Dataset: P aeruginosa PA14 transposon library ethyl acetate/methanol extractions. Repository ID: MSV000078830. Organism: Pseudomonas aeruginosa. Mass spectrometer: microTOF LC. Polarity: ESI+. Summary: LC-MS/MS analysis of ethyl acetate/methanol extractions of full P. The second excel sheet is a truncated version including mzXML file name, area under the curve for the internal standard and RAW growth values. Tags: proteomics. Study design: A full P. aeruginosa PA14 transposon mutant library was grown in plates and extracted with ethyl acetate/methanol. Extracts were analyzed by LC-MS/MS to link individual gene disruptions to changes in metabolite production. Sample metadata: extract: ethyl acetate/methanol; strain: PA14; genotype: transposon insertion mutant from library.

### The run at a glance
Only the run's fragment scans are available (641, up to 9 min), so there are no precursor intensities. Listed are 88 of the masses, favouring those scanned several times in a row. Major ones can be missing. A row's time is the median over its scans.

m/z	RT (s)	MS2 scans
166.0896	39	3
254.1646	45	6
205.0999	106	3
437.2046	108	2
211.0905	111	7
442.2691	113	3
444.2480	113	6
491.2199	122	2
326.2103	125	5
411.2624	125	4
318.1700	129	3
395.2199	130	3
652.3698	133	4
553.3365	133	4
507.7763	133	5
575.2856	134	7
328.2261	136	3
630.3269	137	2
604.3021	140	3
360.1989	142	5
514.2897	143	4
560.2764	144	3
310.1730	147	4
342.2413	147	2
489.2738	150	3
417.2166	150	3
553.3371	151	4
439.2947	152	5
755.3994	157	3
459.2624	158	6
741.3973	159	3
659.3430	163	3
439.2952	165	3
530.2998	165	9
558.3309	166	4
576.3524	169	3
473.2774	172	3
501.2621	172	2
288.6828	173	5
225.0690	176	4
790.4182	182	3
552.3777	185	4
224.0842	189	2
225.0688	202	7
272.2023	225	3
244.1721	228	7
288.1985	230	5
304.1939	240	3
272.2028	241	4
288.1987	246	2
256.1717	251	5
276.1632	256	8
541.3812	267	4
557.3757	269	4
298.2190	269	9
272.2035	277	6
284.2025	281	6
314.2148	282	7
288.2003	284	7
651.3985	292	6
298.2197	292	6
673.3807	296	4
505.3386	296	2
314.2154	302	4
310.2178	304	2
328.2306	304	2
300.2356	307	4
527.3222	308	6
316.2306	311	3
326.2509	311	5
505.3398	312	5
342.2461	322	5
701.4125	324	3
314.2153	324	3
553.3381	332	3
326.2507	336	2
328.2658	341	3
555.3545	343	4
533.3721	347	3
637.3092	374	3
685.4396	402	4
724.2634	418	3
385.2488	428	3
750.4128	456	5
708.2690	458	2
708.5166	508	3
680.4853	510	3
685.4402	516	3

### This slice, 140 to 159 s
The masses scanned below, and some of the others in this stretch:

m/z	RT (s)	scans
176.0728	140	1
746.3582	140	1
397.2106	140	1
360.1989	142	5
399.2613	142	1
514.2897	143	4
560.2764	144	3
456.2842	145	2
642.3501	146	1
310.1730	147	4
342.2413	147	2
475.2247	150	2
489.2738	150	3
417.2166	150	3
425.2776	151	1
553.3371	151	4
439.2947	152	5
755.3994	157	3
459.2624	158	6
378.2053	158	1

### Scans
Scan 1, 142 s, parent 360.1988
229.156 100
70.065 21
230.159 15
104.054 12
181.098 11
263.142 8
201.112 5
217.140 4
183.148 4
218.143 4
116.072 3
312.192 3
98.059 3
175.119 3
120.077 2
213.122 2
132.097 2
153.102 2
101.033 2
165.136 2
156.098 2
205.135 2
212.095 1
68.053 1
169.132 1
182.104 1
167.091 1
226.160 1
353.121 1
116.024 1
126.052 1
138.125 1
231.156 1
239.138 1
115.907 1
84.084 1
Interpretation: Best ion formula, uncertain: C16H30N3O4S+. A better scan would help confirm this.
Candidates for C16H29N3O4S [M+H]+, with the chance of each:
  Met-Pro-Ile, CCC(C)C(NC(=O)C1CCCN1C(=O)C(N)CCSC)C(=O)O 21%
  Met-Pro-Leu, CSCCC(N)C(=O)N1CCCC1C(=O)NC(CC(C)C)C(=O)O 4%
  CSCCC(N)C(=O)N1CCC(C(=O)NC(C(=O)O)C(C)C)CC1 3%
  something else 72%
Annotated peaks:
  70.065: C4H8N+
  104.054: C4H10NS+
  181.098: C9H13N2O2+
  183.148: C10H19N2O+
  201.112: C10H17O4+
  229.156: C11H21N2O3+
  263.142: C11H23N2O3S+ loss of C5H7NO

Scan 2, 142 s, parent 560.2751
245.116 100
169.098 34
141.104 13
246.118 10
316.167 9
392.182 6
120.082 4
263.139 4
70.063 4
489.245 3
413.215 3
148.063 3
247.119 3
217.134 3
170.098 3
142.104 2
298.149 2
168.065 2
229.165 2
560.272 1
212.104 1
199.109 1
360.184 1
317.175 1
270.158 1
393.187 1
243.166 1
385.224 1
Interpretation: [M+H]+ of C27H37N5O8; probably CC(N)C(=O)N1CCCC1C(=O)NC(Cc1ccccc1)C(=O)N1CCCC1C(=O)NC(CCC(=O)O)C(=O)O or a near isomer. Likely class: Polypeptides.
Annotated peaks:
  120.082: C8H10N+
  141.104: C7H13N2O+
  169.098: C8H13N2O2+
  263.139: C14H19N2O3+
  560.272: C27H38N5O8+ precursor

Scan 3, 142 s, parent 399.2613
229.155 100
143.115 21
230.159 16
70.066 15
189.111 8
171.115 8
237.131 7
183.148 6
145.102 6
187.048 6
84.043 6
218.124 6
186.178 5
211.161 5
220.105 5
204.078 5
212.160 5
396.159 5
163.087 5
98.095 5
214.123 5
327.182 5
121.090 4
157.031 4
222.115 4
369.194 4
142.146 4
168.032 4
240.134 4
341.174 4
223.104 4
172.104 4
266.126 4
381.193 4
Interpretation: Likely formula C19H34N4O5 ([M+H]+, ion C19H35N4O5+).
Candidates for C19H34N4O5 [M+H]+, with the chance of each:
  CCC(C)C(NC(=O)C1CCCN1C(=O)C(NC(=O)C(C)N)C(C)C)C(=O)O 14%
  CCC(C)C(NC(=O)C1CCCN1C(=O)C(CC(C)C)NC(=O)CN)C(=O)O (in silico) 3%
  something else 83%
Annotated peaks:
  70.066: C4H8N+
  84.043: C4H6NO+
  98.095: C6H12N+
  145.102: C11H13+
  163.087: C9H11N2O+
  171.115: C13H15+
  183.148: C10H19N2O+
  204.078: C10H10N3O2+
  214.123: C14H16NO+
  222.115: C12H16NO3+
  223.104: C6H15N4O5+
  229.155: C11H21N2O3+
  240.134: C11H18N3O3+

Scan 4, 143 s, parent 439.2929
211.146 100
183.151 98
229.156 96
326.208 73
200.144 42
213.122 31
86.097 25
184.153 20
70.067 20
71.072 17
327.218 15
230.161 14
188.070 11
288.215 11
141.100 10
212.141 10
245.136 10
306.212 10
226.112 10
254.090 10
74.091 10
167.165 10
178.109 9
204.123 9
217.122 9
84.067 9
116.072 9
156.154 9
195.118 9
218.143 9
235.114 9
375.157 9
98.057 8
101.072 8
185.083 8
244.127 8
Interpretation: Likely formula C22H38N4O5 ([M+H]+, ion C22H39N4O5+). Likely class: Polypeptides. A better scan would help confirm this.
Candidates for C22H38N4O5 [M+H]+, with the chance of each:
  CCC(C)C(N)C(=O)N1CCCC1C(=O)NC(CC(C)C)C(=O)N1CCCC1C(=O)O (in silico) 6%
  CC(C)CC(N)C(=O)N1CCCC1C(=O)NC(CC(C)C)C(=O)N1CCCC1C(=O)O (in silico) 6%
  CCC(C)C(NC(=O)C1CCCN1C(=O)C(N)CC(C)C)C(=O)N1CCCC1C(=O)O (in silico) 4%
  something else 84%
Annotated peaks:
  70.067: C4H8N+
  86.097: C5H12N+
  101.072: C4H9N2O+
  116.072: C5H10NO2+
  183.151: C10H19N2O+
  188.070: C11H10NO2+
  195.118: C15H15+
  200.144: C14H18N+
  204.123: C9H18NO4+
  217.122: C14H17O2+
  235.114: C17H15O+
  244.127: C10H18N3O4+
  245.136: C12H21O5+
  288.215: C15H30NO4+

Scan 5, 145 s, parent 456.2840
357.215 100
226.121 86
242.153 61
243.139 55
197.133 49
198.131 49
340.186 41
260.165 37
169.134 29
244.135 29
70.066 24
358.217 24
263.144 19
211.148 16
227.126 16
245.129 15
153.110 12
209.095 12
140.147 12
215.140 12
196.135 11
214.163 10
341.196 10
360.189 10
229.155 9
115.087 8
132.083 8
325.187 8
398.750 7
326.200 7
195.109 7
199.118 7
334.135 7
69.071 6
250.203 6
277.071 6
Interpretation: Likely formula C21H37N5O6 ([M+H]+, ion C21H38N5O6+). A better scan would help confirm this.
Candidates for C21H37N5O6 [M+H]+, with the chance of each:
  CC(C)CC(NC(=O)C(CCC(N)=O)NC(=O)C1CCCN1C(=O)C(N)C(C)C)C(=O)O (in silico) 14%
  CCC(C)C(NC(=O)C(CCC(N)=O)NC(=O)C1CCCN1C(=O)C(N)C(C)C)C(=O)O (in silico) 4%
  something else 82%
Annotated peaks:
  69.071: C5H9+
  70.066: C4H8N+
  115.087: C5H11N2O+
  169.134: C9H17N2O+
  195.109: C5H15N4O4+
  196.135: C11H18NO2+
  197.133: C15H17+
  199.118: C8H15N4O2+
  209.095: C15H13O+
  211.148: C16H19+
  226.121: C15H16NO+
  229.155: C11H21N2O3+
  243.139: C16H19O2+
  244.135: C15H18NO2+
  245.129: C14H17N2O2+
  260.165: C16H22NO2+
  340.186: C16H26N3O5+
  357.215: C16H29N4O5+ loss of C5H9NO

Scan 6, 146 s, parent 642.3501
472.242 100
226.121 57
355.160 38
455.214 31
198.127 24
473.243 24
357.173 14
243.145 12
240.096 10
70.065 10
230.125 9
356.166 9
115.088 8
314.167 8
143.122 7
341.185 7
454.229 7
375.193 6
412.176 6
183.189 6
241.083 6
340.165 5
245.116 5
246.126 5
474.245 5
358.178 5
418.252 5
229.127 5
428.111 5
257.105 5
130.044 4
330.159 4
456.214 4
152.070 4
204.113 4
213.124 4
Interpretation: Best ion formula, uncertain: C28H48N7O10+. A better scan would help confirm this.
Annotated peaks:
  70.065: C4H8N+
  115.088: C5H11N2O+
  152.070: C8H10NO2+
  198.127: C14H16N+
  204.113: C11H14N3O+
  213.124: C10H17N2O3+
  230.125: C8H16N5O3+
  243.145: C10H19N4O3+
  412.176: C12H26N7O9+
  428.111: C14H18N7O9+

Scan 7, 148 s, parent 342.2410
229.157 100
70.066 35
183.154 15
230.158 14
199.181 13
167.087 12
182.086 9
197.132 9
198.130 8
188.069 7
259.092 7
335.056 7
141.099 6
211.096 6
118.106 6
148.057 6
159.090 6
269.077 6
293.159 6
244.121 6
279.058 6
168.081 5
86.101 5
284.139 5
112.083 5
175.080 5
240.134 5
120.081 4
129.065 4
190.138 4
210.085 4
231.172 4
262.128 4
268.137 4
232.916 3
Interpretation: Tentatively diprotin A, CCC(C)C(N)C(=O)N1CCCC1C(=O)NC(C(=O)O)C(C)CC or a related isomer (C17H31N3O4, [M+H]+).
Candidates for C17H31N3O4 [M+H]+, with the chance of each:
  diprotin A, CCC(C)C(N)C(=O)N1CCCC1C(=O)NC(C(=O)O)C(C)CC 32%
  Ile-Pro-Leu, CCC(C)C(N)C(=O)N1CCCC1C(=O)NC(CC(C)C)C(=O)O 11%
  something else 57%
Annotated peaks:
  70.066: C4H8N+
  120.081: C8H10N+
  129.065: C5H9N2O2+
  159.090: C10H11N2+
  167.087: C13H11+
  168.081: C12H10N+
  188.069: C11H10NO2+
  197.132: C15H17+
  198.130: C14H16N+
  199.181: C11H23N2O+
  211.096: C11H15O4+
  240.134: C11H18N3O3+

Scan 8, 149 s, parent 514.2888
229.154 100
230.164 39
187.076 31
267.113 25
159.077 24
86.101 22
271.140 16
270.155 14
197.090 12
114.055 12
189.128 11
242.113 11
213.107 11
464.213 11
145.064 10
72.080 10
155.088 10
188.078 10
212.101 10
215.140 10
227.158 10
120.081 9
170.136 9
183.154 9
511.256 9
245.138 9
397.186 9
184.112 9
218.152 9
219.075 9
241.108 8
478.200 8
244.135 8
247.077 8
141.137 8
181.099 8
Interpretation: Likely formula C23H39N5O8 ([M+H]+, ion C23H40N5O8+). A better scan would help confirm this.
Annotated peaks:
  72.080: C4H10N+
  114.055: C5H8NO2+
  120.081: C8H10N+
  141.137: C8H17N2+
  145.064: C10H9O+
  159.077: C6H11N2O3+
  181.099: C9H13N2O2+
  184.112: C13H14N+
  187.076: C12H11O2+
  189.128: C13H17O+
  213.107: C6H17N2O6+
  215.140: C10H19N2O3+
  219.075: C11H11N2O3+
  229.154: C11H21N2O3+
  230.164: C14H20N3+
  242.113: C10H16N3O4+
  244.135: C15H18NO2+
  247.077: C17H11O2+
  267.113: C16H15N2O2+

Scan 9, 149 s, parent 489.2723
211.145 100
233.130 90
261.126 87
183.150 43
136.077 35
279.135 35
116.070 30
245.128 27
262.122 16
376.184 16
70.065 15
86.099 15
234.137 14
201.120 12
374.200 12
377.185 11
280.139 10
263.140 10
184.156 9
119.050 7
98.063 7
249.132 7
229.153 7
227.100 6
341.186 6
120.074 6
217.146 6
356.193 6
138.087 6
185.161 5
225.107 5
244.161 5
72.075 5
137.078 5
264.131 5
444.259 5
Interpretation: Best ion formula, uncertain: C25H37N4O6+. A better scan would help confirm this.
Candidates for C25H36N4O6 [M+H]+, with the chance of each:
  CC(C)CC(N)C(=O)N1CCCC1C(=O)NC(Cc1ccc(O)cc1)C(=O)N1CCCC1C(=O)O 21%
  CCC(C)C(N)C(=O)N1CCCC1C(=O)NC(Cc1ccc(O)cc1)C(=O)N1CCCC1C(=O)O (in silico) 3%
  something else 76%
Annotated peaks:
  70.065: C4H8N+
  116.070: C5H10NO2+
  119.050: C8H7O+
  136.077: C8H10NO+
  138.087: C3H12N3O3+
  183.150: C10H19N2O+
  211.145: C11H19N2O2+
  225.107: C7H17N2O6+
  229.153: C11H21N2O3+
  245.128: C14H17N2O2+
  249.132: C11H21O6+
  262.122: C18H16NO+
  263.140: C14H19N2O3+
  376.184: C19H26N3O5+

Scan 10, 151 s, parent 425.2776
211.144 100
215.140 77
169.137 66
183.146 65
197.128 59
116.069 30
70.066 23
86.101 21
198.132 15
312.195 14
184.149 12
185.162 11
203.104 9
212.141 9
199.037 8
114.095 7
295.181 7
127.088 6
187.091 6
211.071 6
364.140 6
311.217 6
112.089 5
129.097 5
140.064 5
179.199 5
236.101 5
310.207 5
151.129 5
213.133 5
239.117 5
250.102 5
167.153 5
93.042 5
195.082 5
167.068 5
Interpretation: Likely formula C21H36N4O5 ([M+H]+, ion C21H37N4O5+).
Candidates for C21H36N4O5 [M+H]+, with the chance of each:
  CCC(C)C(N)C(=O)N1CCCC1C(=O)N1CCCC1C(=O)NC(C(=O)O)C(C)C (in silico) 7%
  CC(C)CC(N)C(=O)N1CCCC1C(=O)N1CCCC1C(=O)NC(C(=O)O)C(C)C (in silico) 5%
  something else 88%
Annotated peaks:
  70.066: C4H8N+
  127.088: C6H11N2O+
  167.153: C10H19N2+
  195.082: C14H11O+
  197.128: C10H17N2O2+
  203.104: C8H15N2O4+
  211.071: C9H11N2O4+
  211.144: C11H19N2O2+
  213.133: C9H17N4O2+
  215.140: C10H19N2O3+
  236.101: C11H14N3O3+
  295.181: C19H23N2O+

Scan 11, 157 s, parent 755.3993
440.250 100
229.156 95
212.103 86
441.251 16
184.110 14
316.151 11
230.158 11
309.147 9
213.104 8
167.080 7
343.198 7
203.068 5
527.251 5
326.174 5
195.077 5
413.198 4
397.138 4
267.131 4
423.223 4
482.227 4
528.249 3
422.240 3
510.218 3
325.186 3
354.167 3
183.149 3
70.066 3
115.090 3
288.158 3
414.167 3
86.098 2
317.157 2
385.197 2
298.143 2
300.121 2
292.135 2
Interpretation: Likely formula C33H54N8O12 ([M+H]+, ion C33H55N8O12+).
Annotated peaks:
  195.077: C9H11N2O3+
  212.103: C9H14N3O3+

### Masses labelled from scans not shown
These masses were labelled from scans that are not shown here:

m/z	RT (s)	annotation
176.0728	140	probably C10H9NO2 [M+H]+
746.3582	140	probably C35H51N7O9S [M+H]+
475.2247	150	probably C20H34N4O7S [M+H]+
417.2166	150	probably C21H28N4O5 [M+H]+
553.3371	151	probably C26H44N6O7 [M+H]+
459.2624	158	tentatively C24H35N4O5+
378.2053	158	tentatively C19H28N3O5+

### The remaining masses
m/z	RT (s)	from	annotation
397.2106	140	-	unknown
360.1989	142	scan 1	tentatively C16H30N3O4S+
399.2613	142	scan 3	probably C19H34N4O5 [M+H]+
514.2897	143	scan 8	probably C23H39N5O8 [M+H]+
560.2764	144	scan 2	likely CC(N)C(=O)N1CCCC1C(=O)NC(Cc1ccccc1)C(=O)N1CCCC1C(=O)NC(CCC(=O)O)C(=O)O or an isomer, C27H37N5O8 [M+H]+
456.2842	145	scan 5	probably C21H37N5O6 [M+H]+
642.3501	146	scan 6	tentatively C28H48N7O10+
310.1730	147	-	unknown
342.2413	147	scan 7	tentatively diprotin A or an isomer, C17H31N3O4 [M+H]+
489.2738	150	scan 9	tentatively C25H37N4O6+
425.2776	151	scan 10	probably C21H36N4O5 [M+H]+
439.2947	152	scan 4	probably C22H38N4O5 [M+H]+
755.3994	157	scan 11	probably C33H54N8O12 [M+H]+